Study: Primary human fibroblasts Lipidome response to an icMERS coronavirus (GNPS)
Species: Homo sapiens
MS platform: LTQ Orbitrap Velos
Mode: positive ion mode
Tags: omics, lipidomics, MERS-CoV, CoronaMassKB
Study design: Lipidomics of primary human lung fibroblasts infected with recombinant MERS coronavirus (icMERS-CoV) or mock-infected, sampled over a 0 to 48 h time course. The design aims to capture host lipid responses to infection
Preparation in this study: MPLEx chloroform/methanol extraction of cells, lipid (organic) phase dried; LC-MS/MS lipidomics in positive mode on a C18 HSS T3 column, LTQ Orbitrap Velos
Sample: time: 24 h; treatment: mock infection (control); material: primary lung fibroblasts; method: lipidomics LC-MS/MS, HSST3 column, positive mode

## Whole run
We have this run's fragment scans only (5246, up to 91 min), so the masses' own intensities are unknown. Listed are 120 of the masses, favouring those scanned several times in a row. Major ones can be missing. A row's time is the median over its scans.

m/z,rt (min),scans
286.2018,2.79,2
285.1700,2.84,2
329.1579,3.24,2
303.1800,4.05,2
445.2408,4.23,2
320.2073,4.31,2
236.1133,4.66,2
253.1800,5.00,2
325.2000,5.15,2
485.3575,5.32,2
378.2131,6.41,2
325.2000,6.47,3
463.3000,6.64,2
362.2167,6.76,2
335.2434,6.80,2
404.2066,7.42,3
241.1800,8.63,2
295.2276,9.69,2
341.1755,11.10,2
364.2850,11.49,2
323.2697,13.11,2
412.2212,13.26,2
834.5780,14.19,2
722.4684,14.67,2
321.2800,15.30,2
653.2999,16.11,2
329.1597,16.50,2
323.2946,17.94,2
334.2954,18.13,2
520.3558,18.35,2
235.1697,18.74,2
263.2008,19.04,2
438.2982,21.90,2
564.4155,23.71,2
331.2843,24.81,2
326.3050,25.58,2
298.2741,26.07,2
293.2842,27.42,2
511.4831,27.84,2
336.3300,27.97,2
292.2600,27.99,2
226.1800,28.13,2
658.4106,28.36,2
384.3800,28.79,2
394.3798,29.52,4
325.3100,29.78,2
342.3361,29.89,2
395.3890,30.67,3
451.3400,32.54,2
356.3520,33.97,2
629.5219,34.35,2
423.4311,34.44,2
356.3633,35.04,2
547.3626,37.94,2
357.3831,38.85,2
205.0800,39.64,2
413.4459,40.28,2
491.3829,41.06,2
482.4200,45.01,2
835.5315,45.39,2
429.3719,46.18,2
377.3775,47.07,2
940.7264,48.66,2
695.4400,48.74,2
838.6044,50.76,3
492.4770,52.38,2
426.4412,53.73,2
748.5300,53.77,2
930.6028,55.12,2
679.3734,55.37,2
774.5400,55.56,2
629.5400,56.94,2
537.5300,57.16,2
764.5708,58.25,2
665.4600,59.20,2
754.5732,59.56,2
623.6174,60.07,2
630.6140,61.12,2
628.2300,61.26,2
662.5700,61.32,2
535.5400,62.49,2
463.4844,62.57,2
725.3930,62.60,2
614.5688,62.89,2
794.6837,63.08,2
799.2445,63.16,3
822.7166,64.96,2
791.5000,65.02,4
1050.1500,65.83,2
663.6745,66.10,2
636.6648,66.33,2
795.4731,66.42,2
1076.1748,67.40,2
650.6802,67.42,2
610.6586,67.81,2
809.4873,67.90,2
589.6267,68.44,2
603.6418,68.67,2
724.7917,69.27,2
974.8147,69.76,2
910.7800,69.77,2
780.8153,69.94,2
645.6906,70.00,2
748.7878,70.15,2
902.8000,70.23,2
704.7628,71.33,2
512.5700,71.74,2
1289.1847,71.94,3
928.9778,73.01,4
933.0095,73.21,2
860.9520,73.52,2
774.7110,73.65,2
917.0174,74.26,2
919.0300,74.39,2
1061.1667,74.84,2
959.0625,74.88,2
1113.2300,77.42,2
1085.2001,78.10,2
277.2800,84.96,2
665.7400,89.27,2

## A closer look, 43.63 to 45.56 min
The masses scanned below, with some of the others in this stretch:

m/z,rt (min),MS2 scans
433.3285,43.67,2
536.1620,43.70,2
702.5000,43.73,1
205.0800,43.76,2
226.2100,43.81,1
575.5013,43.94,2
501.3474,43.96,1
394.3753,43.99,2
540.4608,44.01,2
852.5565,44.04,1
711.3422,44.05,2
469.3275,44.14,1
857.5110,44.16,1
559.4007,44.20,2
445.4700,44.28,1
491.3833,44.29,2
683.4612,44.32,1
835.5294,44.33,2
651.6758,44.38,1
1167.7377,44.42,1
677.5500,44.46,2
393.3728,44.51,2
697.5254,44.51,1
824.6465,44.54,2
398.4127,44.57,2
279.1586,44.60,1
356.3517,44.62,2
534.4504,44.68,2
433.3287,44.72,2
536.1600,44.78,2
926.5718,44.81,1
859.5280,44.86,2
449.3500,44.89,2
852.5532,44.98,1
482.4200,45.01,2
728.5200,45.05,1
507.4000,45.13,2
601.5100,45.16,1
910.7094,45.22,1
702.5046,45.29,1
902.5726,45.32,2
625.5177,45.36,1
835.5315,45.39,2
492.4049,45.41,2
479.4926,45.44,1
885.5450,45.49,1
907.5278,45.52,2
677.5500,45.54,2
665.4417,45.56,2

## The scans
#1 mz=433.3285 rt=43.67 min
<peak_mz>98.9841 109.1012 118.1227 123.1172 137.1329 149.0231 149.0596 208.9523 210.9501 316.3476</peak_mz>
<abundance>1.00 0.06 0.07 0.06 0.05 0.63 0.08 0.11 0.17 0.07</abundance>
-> Ion formula probably C27H45O4+.

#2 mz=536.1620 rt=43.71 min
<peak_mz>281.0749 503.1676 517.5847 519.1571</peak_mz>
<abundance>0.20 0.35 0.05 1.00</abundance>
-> Reads as siloxane background ion. This scan alone may not settle the call. (p = 0.93)

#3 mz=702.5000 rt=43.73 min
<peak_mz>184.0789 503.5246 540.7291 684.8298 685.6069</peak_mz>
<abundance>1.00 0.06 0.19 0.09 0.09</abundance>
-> Ion formula probably C38H73NO8P+. Much of the strong signal is not assigned to this ion.

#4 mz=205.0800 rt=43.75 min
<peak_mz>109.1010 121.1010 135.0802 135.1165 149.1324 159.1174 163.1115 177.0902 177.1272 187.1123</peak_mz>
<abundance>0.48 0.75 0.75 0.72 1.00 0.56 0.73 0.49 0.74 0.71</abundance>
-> Unknown.

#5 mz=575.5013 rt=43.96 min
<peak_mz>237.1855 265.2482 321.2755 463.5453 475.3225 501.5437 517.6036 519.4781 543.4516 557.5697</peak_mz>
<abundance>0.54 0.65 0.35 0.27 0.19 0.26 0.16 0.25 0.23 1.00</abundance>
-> Ion formula probably C37H67O4+. This scan alone may not settle the call.

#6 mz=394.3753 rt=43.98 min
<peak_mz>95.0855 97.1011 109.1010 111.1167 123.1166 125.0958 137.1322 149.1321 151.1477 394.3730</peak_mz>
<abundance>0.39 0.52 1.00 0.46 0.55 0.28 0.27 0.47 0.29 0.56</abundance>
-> Small ions: 137.1322 C10H17+, 123.1166 C9H15+, 111.1167 C8H15+, 109.1010 C8H13+, 97.1011 C7H13+, 95.0855 C7H11+.

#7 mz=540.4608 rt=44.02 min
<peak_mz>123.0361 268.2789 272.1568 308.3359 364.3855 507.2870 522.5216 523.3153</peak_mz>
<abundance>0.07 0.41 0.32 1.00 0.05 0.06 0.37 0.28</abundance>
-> Ion formula C32H62NO5+; adduct and structure open. This scan alone may not settle the call.

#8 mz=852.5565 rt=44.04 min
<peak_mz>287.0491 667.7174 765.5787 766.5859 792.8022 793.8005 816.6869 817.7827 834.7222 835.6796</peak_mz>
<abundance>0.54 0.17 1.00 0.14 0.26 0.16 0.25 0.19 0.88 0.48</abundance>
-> Ion formula probably C43H83NO13P+. Another ion of the same compound would help confirm this. Much of the strong signal is not assigned to this ion.

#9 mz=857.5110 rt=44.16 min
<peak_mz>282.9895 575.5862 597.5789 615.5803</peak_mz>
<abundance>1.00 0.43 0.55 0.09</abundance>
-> Ion formula probably C43H79NaO13P+. This scan alone may not settle the call.

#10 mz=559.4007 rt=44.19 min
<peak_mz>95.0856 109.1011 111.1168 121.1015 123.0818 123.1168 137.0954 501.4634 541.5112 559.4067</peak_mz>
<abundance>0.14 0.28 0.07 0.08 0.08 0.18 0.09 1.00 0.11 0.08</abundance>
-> Small ions: 123.1168 C9H15+, 123.0818 C8H11O+, 121.1015 C9H13+, 111.1168 C8H15+, 109.1011 C8H13+, 95.0856 C7H11+.

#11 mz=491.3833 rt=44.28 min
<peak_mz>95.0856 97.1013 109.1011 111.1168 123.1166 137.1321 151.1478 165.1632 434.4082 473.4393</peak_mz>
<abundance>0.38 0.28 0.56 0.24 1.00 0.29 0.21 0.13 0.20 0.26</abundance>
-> Tentative formulas, best first: C29H51N2O4+, score 0.28. Small ions: 151.1478 C11H19+, 123.1166 C9H15+, 111.1168 C8H15+, 109.1011 C8H13+, 97.1013 C7H13+, 95.0856 C7H11+.

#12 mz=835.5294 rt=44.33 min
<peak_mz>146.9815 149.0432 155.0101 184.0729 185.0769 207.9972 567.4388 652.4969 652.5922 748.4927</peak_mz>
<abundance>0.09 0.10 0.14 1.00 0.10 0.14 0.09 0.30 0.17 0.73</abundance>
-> No annotation.

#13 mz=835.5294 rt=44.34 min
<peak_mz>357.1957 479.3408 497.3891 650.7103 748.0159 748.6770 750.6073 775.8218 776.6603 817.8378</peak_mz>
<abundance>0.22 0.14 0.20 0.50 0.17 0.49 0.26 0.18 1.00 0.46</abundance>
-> Ion formula probably C43H80O13P+. Another ion of the same compound would help confirm this. Much of the strong signal is not assigned to this ion.

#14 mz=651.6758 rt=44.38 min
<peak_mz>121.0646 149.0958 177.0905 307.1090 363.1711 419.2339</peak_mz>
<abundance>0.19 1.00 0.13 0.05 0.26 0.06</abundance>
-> Ion formula probably C42H87N2O2+. (p = 0.80).
Peak assignments:
  m/z 121.0646 C8H9O+
  m/z 149.0958 C10H13O+

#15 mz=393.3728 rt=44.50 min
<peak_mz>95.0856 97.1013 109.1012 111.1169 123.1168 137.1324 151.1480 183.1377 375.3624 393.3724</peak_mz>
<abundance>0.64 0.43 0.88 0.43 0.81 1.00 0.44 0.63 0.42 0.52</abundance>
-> Ion formula probably C26H49O2+. (p = 0.82).
Peak assignments:
  m/z 95.0856 C7H11+
  m/z 97.1013 C7H13+
  m/z 109.1012 C8H13+
  m/z 111.1169 C8H15+
  m/z 123.1168 C9H15+
  m/z 137.1324 C10H17+
  m/z 151.1480 C11H19+
  m/z 183.1377 C11H19O2+
  m/z 375.3624 C26H47O+ (loss of H2O)
  m/z 393.3724 C26H49O2+ (precursor)

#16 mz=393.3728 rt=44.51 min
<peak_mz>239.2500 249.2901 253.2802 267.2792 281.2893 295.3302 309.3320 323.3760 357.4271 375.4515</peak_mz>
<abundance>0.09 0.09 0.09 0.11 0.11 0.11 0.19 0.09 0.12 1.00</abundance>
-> Ion formula probably C26H49O2+. This scan alone may not settle the call. Much of the strong signal is not assigned to this ion.

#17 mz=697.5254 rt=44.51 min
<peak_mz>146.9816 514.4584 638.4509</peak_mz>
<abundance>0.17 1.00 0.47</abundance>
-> Lipid SM 32:1;O2 (C37H75N2O6P, [M+Na]+); chains and positions are not fixed. (p = 0.97).
Peak assignments:
  m/z 146.9816 C2H5NaO4P+
  m/z 638.4509 C34H66NNaO6P+ (loss of C3H9N)

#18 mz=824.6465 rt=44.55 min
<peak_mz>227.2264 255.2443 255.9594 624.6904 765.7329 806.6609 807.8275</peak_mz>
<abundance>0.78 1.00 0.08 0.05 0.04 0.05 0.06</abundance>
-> Ion formula C44H90NO12+; adduct and structure open. This scan alone may not settle the call. Much of the strong signal is not assigned to this ion.

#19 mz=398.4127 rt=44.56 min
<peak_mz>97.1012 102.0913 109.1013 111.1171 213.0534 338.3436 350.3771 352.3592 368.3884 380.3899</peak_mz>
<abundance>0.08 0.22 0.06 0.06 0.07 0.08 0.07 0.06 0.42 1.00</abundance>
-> Small ions: 111.1171 C8H15+, 109.1013 C8H13+, 97.1012 C7H13+.

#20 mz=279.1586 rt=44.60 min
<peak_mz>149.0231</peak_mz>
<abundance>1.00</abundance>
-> C16H22O4, [M+H]+: Dibutyl phthalate or an isomer (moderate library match). CCCCOC(=O)c1ccccc1C(=O)OCCCC. Compound class: Benzene and substituted derivatives.
Peak assignments:
  m/z 149.0231 C8H5O3+

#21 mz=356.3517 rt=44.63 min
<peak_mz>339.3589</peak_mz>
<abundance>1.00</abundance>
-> Ion formula C22H46NO2+; adduct and structure open. Much of the strong signal is not assigned to this ion.

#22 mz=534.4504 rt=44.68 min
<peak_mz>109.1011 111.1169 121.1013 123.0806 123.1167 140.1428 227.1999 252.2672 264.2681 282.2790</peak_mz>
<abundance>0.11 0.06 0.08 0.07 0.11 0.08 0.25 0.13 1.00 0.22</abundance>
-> Ion formula probably C33H60NO4+. (p = 0.64).
Peak assignments:
  m/z 109.1011 C8H13+
  m/z 111.1169 C8H15+
  m/z 121.1013 C9H13+
  m/z 123.0806 C8H11O+
  m/z 123.1167 C9H15+
  m/z 140.1428 C9H18N+
  m/z 227.1999 C14H27O2+
  m/z 252.2672 C17H34N+
  m/z 264.2681 C18H34N+
  m/z 282.2790 C18H36NO+

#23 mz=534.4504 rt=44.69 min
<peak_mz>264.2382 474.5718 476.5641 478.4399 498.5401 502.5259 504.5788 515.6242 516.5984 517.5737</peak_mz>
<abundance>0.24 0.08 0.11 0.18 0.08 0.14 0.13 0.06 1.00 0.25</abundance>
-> Ion formula probably C33H60NO4+. This scan alone may not settle the call.

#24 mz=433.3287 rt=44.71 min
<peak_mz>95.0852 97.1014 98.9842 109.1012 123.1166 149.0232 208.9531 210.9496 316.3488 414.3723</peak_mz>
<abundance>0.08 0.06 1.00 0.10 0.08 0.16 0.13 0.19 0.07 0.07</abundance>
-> Ion formula probably C27H45O4+. This scan alone may not settle the call.

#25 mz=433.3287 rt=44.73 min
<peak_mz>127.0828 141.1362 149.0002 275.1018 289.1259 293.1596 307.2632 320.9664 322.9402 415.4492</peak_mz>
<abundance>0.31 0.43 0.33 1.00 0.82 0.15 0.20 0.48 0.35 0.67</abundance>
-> Ion formula probably C27H45O4+. This scan alone may not settle the call. Much of the strong signal is not assigned to this ion.

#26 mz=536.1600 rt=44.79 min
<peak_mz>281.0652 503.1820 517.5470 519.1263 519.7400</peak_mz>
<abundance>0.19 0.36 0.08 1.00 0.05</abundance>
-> Reads as siloxane background ion. This scan alone may not settle the call. (p = 0.93)

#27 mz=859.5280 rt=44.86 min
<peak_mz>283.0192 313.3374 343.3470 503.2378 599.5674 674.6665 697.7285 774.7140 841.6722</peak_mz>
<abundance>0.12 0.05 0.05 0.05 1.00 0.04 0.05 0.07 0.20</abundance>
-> Ion formula probably C43H81NaO13P+. (p = 0.56)

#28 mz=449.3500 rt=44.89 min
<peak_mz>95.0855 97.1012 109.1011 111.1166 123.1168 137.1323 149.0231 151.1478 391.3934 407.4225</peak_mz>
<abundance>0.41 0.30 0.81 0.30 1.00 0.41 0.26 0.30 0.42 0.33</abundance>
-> Small ions: 151.1478 C11H19+, 137.1323 C10H17+, 123.1168 C9H15+, 111.1166 C8H15+, 109.1011 C8H13+, 97.1012 C7H13+, 95.0855 C7H11+.

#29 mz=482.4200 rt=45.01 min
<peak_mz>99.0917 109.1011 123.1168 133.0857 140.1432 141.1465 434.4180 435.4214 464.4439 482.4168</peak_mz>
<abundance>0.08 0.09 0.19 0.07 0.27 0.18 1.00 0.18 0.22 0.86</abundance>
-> Neutral losses: CH4S to 434.4180. Small ions: 140.1432 C9H18N+, 123.1168 C9H15+, 109.1011 C8H13+, 99.0917 C5H11N2+.

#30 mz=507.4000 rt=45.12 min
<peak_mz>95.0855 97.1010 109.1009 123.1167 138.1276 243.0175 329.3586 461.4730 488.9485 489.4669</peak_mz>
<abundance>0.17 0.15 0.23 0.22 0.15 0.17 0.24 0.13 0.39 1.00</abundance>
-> Small ions: 138.1276 C9H16N+, 123.1167 C9H15+, 97.1010 C7H13+, 95.0855 C7H11+.

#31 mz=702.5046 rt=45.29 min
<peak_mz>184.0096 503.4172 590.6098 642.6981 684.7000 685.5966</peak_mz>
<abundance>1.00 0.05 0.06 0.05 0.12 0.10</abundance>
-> Tentative formulas, best first: C38H73NO8P+, score 0.10.

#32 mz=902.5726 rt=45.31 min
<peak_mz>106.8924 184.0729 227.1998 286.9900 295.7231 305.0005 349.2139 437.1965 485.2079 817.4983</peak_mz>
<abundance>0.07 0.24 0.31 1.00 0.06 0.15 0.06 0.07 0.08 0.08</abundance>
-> Ion formula probably C47H85NO13P+. This scan alone may not settle the call. (p = 0.79).
Peak assignments:
  m/z 184.0729 C5H15NO4P+
  m/z 227.1998 C14H27O2+
  m/z 817.4983 C46H74O10P+

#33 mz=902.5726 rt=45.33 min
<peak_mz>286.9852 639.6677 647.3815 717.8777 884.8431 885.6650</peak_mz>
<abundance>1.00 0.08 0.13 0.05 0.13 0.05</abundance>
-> Ion formula probably C47H85NO13P+. This scan alone may not settle the call.

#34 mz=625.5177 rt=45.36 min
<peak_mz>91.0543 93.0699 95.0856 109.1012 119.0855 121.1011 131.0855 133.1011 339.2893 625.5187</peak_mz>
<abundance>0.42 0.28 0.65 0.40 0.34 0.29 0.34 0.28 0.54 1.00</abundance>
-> C41H69O4+; most likely C41H70O5 as [M+H-H2O]+. No structure assigned. (p = 0.98).
Peak assignments:
  m/z 91.0543 C7H7+
  m/z 93.0699 C7H9+
  m/z 95.0856 C7H11+
  m/z 109.1012 C8H13+
  m/z 119.0855 C9H11+
  m/z 121.1011 C9H13+
  m/z 131.0855 C10H11+
  m/z 133.1011 C10H13+
  m/z 339.2893 C21H39O3+
  m/z 625.5187 C41H69O4+ (precursor)

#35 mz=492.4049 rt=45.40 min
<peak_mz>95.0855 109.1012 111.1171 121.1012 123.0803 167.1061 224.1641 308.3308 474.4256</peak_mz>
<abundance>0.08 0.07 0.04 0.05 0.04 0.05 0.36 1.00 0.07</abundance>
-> Tentative formulas, best first: C30H54NO4+, score 0.53. If right, neutral C30H53NO4, [M+H]+. Assuming C30H54NO4+: fragments: 308.3308 C21H42N+, 224.1641 C13H22NO2+, 167.1061 C10H15O2+, 123.0803 C8H11O+, 121.1012 C9H13+, 111.1171 C8H15+, 109.1012 C8H13+, 95.0855 C7H11+.

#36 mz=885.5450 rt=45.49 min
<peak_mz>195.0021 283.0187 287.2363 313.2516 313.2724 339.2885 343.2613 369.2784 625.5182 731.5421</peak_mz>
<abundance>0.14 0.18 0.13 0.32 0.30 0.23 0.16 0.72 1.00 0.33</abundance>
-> C47H82O13P+; most likely C47H81O13P as [M+H]+. No structure assigned. (p = 0.95).
Peak assignments:
  m/z 283.0187 C8H12O9P+
  m/z 287.2363 C20H31O+
  m/z 313.2516 C22H33O+
  m/z 313.2724 C19H37O3+
  m/z 339.2885 C21H39O3+
  m/z 343.2613 C23H35O2+

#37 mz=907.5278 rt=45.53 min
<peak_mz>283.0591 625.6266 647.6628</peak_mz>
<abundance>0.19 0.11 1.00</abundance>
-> Comes out with scan 36, and together they fit one molecule, C47H81O13P, as [M+H]+ there and [M+Na]+ here. The ion is then C47H81NaO13P+.

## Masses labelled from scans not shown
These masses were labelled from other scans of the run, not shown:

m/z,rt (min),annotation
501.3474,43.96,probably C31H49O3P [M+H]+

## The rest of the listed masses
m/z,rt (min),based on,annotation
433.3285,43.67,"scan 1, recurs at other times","tentatively C27H45O4+ (perhaps background, or a peak's tail)"
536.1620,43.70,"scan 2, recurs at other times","probably a siloxane background ion (perhaps background, or a peak's tail)"
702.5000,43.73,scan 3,tentatively C38H73NO8P+ (the spectrum may be mixed)
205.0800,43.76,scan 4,unknown
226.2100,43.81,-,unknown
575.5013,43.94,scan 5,tentatively C37H67O4+
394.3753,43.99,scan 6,unknown
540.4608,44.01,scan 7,probably C32H62NO5+
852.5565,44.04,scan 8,tentatively C43H83NO13P+ (the spectrum may be mixed)
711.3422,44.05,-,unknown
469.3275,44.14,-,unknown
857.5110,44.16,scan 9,tentatively C43H79NaO13P+
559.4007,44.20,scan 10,unknown
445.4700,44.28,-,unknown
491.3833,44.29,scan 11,unknown
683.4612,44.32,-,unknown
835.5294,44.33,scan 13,tentatively C43H80O13P+ (the spectrum may be mixed)
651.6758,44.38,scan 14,tentatively C42H87N2O2+
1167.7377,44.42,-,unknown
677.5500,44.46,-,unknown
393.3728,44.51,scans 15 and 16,tentatively C26H49O2+
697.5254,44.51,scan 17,"SM 32:1;O2, C37H75N2O6P [M+Na]+"
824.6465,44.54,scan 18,probably C44H90NO12+ (the spectrum may be mixed)
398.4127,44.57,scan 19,unknown
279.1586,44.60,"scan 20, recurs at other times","tentatively Dibutyl phthalate or an isomer, C16H22O4 [M+H]+, usually a lab contaminant (perhaps background, or a peak's tail)"
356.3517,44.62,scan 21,probably C22H46NO2+ (the spectrum may be mixed)
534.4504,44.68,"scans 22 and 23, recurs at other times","tentatively C33H60NO4+ (perhaps background, or a peak's tail)"
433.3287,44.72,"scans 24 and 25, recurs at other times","tentatively C27H45O4+ (perhaps background, or a peak's tail)"
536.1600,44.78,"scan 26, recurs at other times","probably a siloxane background ion (perhaps background, or a peak's tail)"
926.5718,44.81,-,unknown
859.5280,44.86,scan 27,tentatively C43H81NaO13P+
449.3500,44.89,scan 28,unknown
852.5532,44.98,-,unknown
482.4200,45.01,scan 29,unknown
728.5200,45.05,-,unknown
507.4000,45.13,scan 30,unknown
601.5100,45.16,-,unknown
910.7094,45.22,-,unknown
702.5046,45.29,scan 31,unknown
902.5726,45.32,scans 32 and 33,tentatively C47H85NO13P+
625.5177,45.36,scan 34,probably C41H70O5 [M+H-H2O]+
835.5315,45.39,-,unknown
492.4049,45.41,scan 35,unknown
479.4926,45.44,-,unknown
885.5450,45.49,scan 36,probably C47H81O13P [M+H]+
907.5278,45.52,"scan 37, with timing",probably [M+Na]+ of the molecule that gives 885.5450 (C47H81O13P)
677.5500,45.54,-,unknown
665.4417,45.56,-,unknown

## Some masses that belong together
- At 45.49 min, 2 masses probably come from one molecule, C47H81O13P: 885.5450 [M+H]+ and 907.5278 [M+Na]+.